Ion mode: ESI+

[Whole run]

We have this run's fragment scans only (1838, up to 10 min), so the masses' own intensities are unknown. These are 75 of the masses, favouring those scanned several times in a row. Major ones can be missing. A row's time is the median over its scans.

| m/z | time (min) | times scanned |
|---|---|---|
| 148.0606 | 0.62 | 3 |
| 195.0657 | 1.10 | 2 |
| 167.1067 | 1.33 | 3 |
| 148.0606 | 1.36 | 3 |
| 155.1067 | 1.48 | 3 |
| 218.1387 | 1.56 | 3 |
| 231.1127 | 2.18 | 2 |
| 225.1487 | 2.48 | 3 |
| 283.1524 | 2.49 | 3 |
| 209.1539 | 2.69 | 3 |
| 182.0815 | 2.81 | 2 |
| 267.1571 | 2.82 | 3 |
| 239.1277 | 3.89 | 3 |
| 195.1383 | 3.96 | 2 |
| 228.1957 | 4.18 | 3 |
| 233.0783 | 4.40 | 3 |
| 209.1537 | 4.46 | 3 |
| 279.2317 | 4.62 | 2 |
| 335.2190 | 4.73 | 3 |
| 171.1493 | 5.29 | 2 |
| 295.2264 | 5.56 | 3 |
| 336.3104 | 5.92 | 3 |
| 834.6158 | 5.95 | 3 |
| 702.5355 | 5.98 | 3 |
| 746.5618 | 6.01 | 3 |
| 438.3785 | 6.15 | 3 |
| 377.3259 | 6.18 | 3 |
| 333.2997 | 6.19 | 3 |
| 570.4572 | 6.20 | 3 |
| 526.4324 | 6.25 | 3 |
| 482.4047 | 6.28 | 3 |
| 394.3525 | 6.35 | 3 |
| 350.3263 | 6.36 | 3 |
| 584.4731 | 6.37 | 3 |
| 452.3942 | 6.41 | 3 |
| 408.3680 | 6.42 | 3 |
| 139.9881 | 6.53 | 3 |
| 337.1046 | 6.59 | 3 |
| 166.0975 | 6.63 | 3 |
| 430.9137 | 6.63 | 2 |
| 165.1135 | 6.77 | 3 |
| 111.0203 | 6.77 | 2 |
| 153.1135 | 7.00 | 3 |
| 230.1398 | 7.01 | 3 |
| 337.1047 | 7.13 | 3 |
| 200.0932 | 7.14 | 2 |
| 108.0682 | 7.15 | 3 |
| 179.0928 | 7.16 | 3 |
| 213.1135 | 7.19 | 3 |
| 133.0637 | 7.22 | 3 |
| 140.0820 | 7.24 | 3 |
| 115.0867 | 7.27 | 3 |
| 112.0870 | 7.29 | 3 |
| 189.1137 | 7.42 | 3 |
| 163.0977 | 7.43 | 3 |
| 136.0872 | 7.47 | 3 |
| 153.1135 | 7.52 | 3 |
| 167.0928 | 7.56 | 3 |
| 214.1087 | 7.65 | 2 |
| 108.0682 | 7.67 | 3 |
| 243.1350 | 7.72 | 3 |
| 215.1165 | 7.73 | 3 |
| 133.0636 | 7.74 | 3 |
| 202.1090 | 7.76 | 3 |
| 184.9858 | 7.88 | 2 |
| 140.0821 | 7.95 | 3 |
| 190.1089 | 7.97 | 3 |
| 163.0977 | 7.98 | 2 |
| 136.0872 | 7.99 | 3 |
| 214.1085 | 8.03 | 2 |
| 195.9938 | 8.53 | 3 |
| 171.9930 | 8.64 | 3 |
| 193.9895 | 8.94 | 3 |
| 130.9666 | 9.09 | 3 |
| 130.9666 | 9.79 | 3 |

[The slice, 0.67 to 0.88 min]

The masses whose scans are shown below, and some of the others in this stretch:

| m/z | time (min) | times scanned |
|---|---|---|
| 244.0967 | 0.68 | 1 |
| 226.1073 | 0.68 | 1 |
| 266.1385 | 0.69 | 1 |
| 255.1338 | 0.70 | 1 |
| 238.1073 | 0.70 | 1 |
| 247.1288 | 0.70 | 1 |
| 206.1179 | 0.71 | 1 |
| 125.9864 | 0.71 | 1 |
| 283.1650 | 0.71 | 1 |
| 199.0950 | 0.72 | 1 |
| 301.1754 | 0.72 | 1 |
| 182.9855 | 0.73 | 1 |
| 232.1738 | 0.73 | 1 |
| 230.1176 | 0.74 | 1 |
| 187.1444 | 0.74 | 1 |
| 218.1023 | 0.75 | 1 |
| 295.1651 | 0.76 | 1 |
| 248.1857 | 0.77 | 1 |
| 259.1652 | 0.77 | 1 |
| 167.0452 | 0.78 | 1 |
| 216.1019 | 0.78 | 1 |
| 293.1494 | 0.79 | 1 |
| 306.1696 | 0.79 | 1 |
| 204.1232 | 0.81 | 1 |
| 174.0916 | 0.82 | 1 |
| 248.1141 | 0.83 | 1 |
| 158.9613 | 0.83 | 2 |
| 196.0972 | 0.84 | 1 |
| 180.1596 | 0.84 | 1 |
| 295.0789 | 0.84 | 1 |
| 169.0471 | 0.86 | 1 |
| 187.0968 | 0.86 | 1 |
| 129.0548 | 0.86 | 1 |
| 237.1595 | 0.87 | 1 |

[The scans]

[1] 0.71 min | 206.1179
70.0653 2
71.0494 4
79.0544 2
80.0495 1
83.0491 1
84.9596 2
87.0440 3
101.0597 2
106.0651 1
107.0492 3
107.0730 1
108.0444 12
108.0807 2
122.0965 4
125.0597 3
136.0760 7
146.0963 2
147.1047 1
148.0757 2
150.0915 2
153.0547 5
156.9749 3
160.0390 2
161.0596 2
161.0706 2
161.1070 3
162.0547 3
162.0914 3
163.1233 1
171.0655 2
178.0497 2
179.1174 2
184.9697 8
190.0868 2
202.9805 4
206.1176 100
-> Ion formula C12H16NO2+; adduct and structure open. (p = 0.99).
Peak assignments:
- 70.0653 C4H8N+
- 71.0494 C4H7O+
- 79.0544 C6H7+
- 80.0495 C5H6N+
- 83.0491 C5H7O+
- 87.0440 C4H7O2+
- 101.0597 C5H9O2+
- 106.0651 C7H8N+
- 107.0492 C7H7O+ (C5H9NO lost)
- 107.0730 C7H9N+•
- 108.0444 C6H6NO+ (C6H10O lost)
- 108.0807 C7H10N+ (C5H6O2 lost)
- 122.0965 C8H12N+ (C4H4O2 lost)
- 125.0597 C7H9O2+ (C5H7N lost)
- 136.0760 C8H10NO+ (C4H6O lost)
- 146.0963 C10H12N+ (C2H4O2 lost)
- 148.0757 C9H10NO+ (C3H6O lost)
- 150.0915 C9H12NO+ (C3H4O lost)
- 161.0596 C10H9O2+ (C2H7N lost)
- 162.0547 C9H8NO2+ (C3H8 lost)
- 162.0914 C10H12NO+ (C2H4O lost)
- 190.0868 C11H12NO2+ (CH4 lost)
- 206.1176 C12H16NO2+ precursor

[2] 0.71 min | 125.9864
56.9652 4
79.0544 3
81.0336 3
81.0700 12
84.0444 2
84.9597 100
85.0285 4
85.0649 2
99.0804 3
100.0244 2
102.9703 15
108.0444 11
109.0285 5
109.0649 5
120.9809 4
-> Likely calcium adduct ion: CaC3H4NO2+. (p = 0.65)

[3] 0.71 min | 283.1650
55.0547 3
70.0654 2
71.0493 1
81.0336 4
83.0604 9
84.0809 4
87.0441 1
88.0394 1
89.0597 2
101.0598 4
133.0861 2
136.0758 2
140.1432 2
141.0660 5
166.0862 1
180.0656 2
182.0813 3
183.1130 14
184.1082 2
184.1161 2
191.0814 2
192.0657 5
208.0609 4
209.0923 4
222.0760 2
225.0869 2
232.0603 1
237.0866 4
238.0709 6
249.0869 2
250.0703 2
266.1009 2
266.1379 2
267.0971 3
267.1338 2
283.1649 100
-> Tentative composition C14H23N2O4+. This scan alone may not settle the call. (p = 0.84).
Peak assignments:
- 55.0547 C4H7+
- 70.0654 C4H8N+
- 71.0493 C4H7O+
- 81.0336 C5H5O+
- 83.0604 C4H7N2+
- 84.0809 C5H10N+
- 87.0441 C4H7O2+
- 88.0394 C3H6NO2+
- 101.0598 C5H9O2+
- 136.0758 C8H10NO+
- 140.1432 C9H18N+
- 141.0660 C6H9N2O2+
- 166.0862 C9H12NO2+
- 180.0656 C9H10NO3+
- 182.0813 C9H12NO3+
- 183.1130 C9H15N2O2+
- 209.0923 C10H13N2O3+ (C4H10O lost)
- 225.0869 C10H13N2O4+ (C4H10 lost)
- 266.1379 C14H20NO4+ (NH3 lost)
- 267.1338 C13H19N2O4+ (CH4 lost)
- 283.1649 C14H23N2O4+ precursor

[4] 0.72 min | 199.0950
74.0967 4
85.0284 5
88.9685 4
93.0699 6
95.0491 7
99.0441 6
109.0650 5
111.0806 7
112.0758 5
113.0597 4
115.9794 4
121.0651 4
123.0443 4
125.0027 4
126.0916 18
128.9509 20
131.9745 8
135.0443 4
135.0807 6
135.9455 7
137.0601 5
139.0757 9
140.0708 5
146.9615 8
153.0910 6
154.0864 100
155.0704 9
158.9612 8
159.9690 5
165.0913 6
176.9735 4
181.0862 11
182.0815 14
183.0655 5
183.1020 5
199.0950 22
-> By mass alone: 155.0704 C8H11O3+, 154.0864 C8H12NO2+, 135.0807 C9H11O+, 126.0916 C7H12NO+, 111.0806 C7H11O+, 99.0441 C5H7O2+, 95.0491 C6H7O+, 93.0699 C7H9+, 85.0284 C4H5O2+.

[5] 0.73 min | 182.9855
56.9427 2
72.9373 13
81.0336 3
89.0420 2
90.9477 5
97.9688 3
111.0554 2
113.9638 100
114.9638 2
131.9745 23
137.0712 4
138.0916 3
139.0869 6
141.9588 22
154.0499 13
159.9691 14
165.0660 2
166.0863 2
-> Reads as inorganic or metal-containing ion. (p = 0.80)

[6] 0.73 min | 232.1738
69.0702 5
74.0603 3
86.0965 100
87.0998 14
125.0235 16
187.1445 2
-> [M+H]+ of C11H22N2O3; a weak lead is H-Ile-Val-OH, CCC(C)C(N)C(=O)NC(C(=O)O)C(C)C or something close to it. (p = 0.54) Likely class: Carboxylic acids and derivatives. What was isolated is the M+1 isotope of that ion.

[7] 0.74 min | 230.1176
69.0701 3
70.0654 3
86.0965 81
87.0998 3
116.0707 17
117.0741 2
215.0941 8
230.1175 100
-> Likely formula C14H15NO2 ([M+H]+, ion C14H16NO2+).

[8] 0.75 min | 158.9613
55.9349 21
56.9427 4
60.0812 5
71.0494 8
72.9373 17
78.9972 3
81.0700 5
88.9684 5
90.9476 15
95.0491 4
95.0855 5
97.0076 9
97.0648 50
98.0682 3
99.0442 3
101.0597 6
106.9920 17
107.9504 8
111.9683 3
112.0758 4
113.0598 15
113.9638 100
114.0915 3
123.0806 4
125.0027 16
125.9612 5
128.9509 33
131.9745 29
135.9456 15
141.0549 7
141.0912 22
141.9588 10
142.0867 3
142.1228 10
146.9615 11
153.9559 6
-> Reads as salt cluster ion. (p = 0.80)

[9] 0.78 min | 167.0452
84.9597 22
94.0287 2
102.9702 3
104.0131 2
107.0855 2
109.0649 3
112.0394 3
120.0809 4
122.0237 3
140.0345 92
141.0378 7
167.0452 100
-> Likely formula C7H6N2O3 ([M+H]+, ion C7H7N2O3+). (p = 0.98). Likely class: Pyridines and derivatives.
Peak assignments:
- 140.0345 C6H6NO3+ (HCN lost)
- 167.0452 C7H7N2O3+ precursor
Structure candidates for C7H6N2O3 [M+H]+, most likely first:
- 6-carbamoylpyridine-2-carboxylic acid, NC(=O)c1cccc(C(=O)O)n1, p=0.12
- 2-carbamoylpyridine-4-carboxylic acid, NC(=O)c1cc(C(=O)O)ccn1, p=0.08
- none of these, p=0.80

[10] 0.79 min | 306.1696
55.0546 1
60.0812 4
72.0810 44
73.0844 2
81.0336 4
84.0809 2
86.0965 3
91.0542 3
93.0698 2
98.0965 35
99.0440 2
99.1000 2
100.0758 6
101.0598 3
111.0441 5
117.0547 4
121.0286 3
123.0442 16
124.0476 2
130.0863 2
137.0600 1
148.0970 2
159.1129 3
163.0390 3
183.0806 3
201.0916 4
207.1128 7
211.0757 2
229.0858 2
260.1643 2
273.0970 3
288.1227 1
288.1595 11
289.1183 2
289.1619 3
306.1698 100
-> Tentative composition C17H24NO4+. (p = 0.87).
Peak assignments:
- 60.0812 C3H10N+
- 72.0810 C4H10N+
- 81.0336 C5H5O+
- 84.0809 C5H10N+
- 86.0965 C5H12N+
- 91.0542 C7H7+
- 93.0698 C7H9+
- 98.0965 C6H12N+
- 100.0758 C5H10NO+
- 101.0598 C5H9O2+
- 111.0441 C6H7O2+
- 117.0547 C5H9O3+
- 121.0286 C7H5O2+
- 123.0442 C7H7O2+
- 148.0970 C6H14NO3+
- 163.0390 C9H7O3+
- 201.0916 C13H13O2+
- 211.0757 C14H11O2+
- 229.0858 C14H13O3+
- 288.1595 C17H22NO3+ (H2O lost)
- 306.1698 C17H24NO4+ precursor

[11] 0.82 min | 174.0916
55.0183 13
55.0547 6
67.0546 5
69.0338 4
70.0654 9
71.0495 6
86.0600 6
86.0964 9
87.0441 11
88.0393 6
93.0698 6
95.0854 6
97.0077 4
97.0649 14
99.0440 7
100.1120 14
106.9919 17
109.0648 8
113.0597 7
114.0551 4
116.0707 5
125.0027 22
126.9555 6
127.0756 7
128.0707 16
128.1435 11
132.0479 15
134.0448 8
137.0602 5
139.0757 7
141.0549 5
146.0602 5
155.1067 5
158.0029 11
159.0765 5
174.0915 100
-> Mass differences fit C2H4 to 146.0602. By mass alone: 100.1120 C6H14N+, 95.0854 C7H11+, 93.0698 C7H9+, 69.0338 C4H5O+, 67.0546 C5H7+, 55.0547 C4H7+, 55.0183 C3H3O+.

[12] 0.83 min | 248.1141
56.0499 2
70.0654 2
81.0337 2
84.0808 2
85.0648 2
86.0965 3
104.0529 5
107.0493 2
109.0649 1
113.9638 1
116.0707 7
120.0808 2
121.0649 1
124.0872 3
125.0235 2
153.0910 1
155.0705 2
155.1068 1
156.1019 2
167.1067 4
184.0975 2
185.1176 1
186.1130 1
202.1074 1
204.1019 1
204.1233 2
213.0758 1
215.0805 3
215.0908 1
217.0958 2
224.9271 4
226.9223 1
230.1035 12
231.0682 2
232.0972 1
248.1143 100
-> Likely formula C11H13N5O2 ([M+H]+, ion C11H14N5O2+). This scan alone may not settle the call. (p = 0.80).
Peak assignments:
- 56.0499 C3H6N+
- 70.0654 C4H8N+
- 81.0337 C5H5O+
- 84.0808 C5H10N+
- 85.0648 C5H9O+
- 107.0493 C7H7O+
- 109.0649 C7H9O+
- 116.0707 C5H10NO2+
- 120.0808 C8H10N+
- 121.0649 C8H9O+
- 124.0872 C6H10N3+
- 215.0805 C10H9N5O+•
- 217.0958 C10H11N5O+•
- 230.1035 C11H12N5O+ (H2O lost)
- 248.1143 C11H14N5O2+ precursor

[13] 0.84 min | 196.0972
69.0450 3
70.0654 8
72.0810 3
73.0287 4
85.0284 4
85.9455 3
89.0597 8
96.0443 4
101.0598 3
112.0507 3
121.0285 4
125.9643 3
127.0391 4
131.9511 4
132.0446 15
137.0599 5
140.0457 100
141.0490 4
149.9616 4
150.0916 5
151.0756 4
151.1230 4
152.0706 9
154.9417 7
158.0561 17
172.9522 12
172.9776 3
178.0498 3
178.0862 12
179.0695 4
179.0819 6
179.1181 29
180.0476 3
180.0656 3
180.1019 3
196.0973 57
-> Likely formula C10H13NO3 ([M+H]+, ion C10H14NO3+).

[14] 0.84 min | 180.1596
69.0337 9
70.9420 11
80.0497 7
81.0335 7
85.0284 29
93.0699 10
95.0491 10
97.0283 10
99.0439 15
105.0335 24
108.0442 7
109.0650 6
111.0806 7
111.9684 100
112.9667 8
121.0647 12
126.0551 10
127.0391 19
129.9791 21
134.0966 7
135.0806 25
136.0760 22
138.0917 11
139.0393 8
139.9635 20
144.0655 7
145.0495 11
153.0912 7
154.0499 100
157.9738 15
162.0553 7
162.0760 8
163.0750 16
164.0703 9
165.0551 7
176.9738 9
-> Reads as inorganic or metal-containing ion. This scan alone may not settle the call. (p = 0.78)

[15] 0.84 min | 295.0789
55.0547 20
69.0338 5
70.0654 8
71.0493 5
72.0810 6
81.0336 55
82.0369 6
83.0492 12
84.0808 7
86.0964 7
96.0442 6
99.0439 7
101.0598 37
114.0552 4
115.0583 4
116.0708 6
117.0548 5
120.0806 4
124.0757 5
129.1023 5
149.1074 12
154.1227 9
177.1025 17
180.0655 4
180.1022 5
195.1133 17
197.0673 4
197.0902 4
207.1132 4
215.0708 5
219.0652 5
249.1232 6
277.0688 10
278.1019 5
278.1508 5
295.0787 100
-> Mass differences fit H2O to 277.0688. By mass alone: 129.1023 C6H13N2O+, 124.0757 C7H10NO+, 120.0806 C8H10N+, 117.0548 C5H9O3+, 116.0708 C5H10NO2+, 114.0552 C5H8NO2+, 101.0598 C5H9O2+, 86.0964 C5H12N+, 84.0808 C5H10N+, 83.0492 C5H7O+, 81.0336 C5H5O+, 72.0810 C4H10N+, 71.0493 C4H7O+, 70.0654 C4H8N+, 69.0338 C4H5O+, 55.0547 C4H7+. Tentative formulas, best first: C10H19N2O4S2+ 0.17.

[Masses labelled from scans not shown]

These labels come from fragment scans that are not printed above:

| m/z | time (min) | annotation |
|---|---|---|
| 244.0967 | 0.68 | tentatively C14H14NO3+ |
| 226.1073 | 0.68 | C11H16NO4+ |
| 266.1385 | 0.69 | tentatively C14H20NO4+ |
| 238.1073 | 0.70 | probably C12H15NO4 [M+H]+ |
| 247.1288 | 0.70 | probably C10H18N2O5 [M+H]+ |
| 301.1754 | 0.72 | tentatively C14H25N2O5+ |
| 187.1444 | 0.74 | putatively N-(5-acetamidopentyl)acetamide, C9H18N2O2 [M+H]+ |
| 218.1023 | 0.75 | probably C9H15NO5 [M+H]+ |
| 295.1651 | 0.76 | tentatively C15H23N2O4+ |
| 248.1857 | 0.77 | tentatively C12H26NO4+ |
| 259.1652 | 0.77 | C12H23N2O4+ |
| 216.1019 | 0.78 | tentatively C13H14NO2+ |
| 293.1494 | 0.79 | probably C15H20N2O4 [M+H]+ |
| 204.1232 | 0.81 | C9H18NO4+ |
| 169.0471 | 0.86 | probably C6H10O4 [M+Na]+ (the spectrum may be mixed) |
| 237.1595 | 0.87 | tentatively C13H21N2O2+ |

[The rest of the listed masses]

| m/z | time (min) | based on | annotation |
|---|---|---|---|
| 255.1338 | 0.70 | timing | probably [M+NH4]+ of the molecule that gives 238.1073 (C12H15NO4) |
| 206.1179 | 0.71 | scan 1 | C12H16NO2+ |
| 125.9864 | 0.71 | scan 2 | probably a calcium adduct ion |
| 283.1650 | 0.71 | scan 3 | tentatively C14H23N2O4+ |
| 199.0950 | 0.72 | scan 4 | unknown |
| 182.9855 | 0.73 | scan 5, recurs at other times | probably an inorganic or metal-containing ion (perhaps background, or a peak's tail) |
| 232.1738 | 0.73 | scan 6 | perhaps an isotope peak of C11H23N2O3+ |
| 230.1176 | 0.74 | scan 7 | probably C14H15NO2 [M+H]+ |
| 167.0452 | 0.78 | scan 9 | probably C7H6N2O3 [M+H]+ |
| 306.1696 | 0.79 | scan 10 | tentatively C17H24NO4+ |
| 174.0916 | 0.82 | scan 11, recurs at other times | unknown (perhaps background, or a peak's tail) |
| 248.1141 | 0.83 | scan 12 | probably C11H13N5O2 [M+H]+ |
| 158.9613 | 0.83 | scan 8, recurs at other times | probably a salt cluster ion (perhaps background, or a peak's tail) |
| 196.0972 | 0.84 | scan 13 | probably C10H13NO3 [M+H]+ |
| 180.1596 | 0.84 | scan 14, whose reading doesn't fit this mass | unknown |
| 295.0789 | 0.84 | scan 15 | unknown |
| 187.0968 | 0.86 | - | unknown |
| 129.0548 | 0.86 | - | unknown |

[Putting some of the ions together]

- At 0.70 min, 2 masses probably come from one molecule, C12H15NO4: 238.1073 [M+H]+ and 255.1338 [M+NH4]+.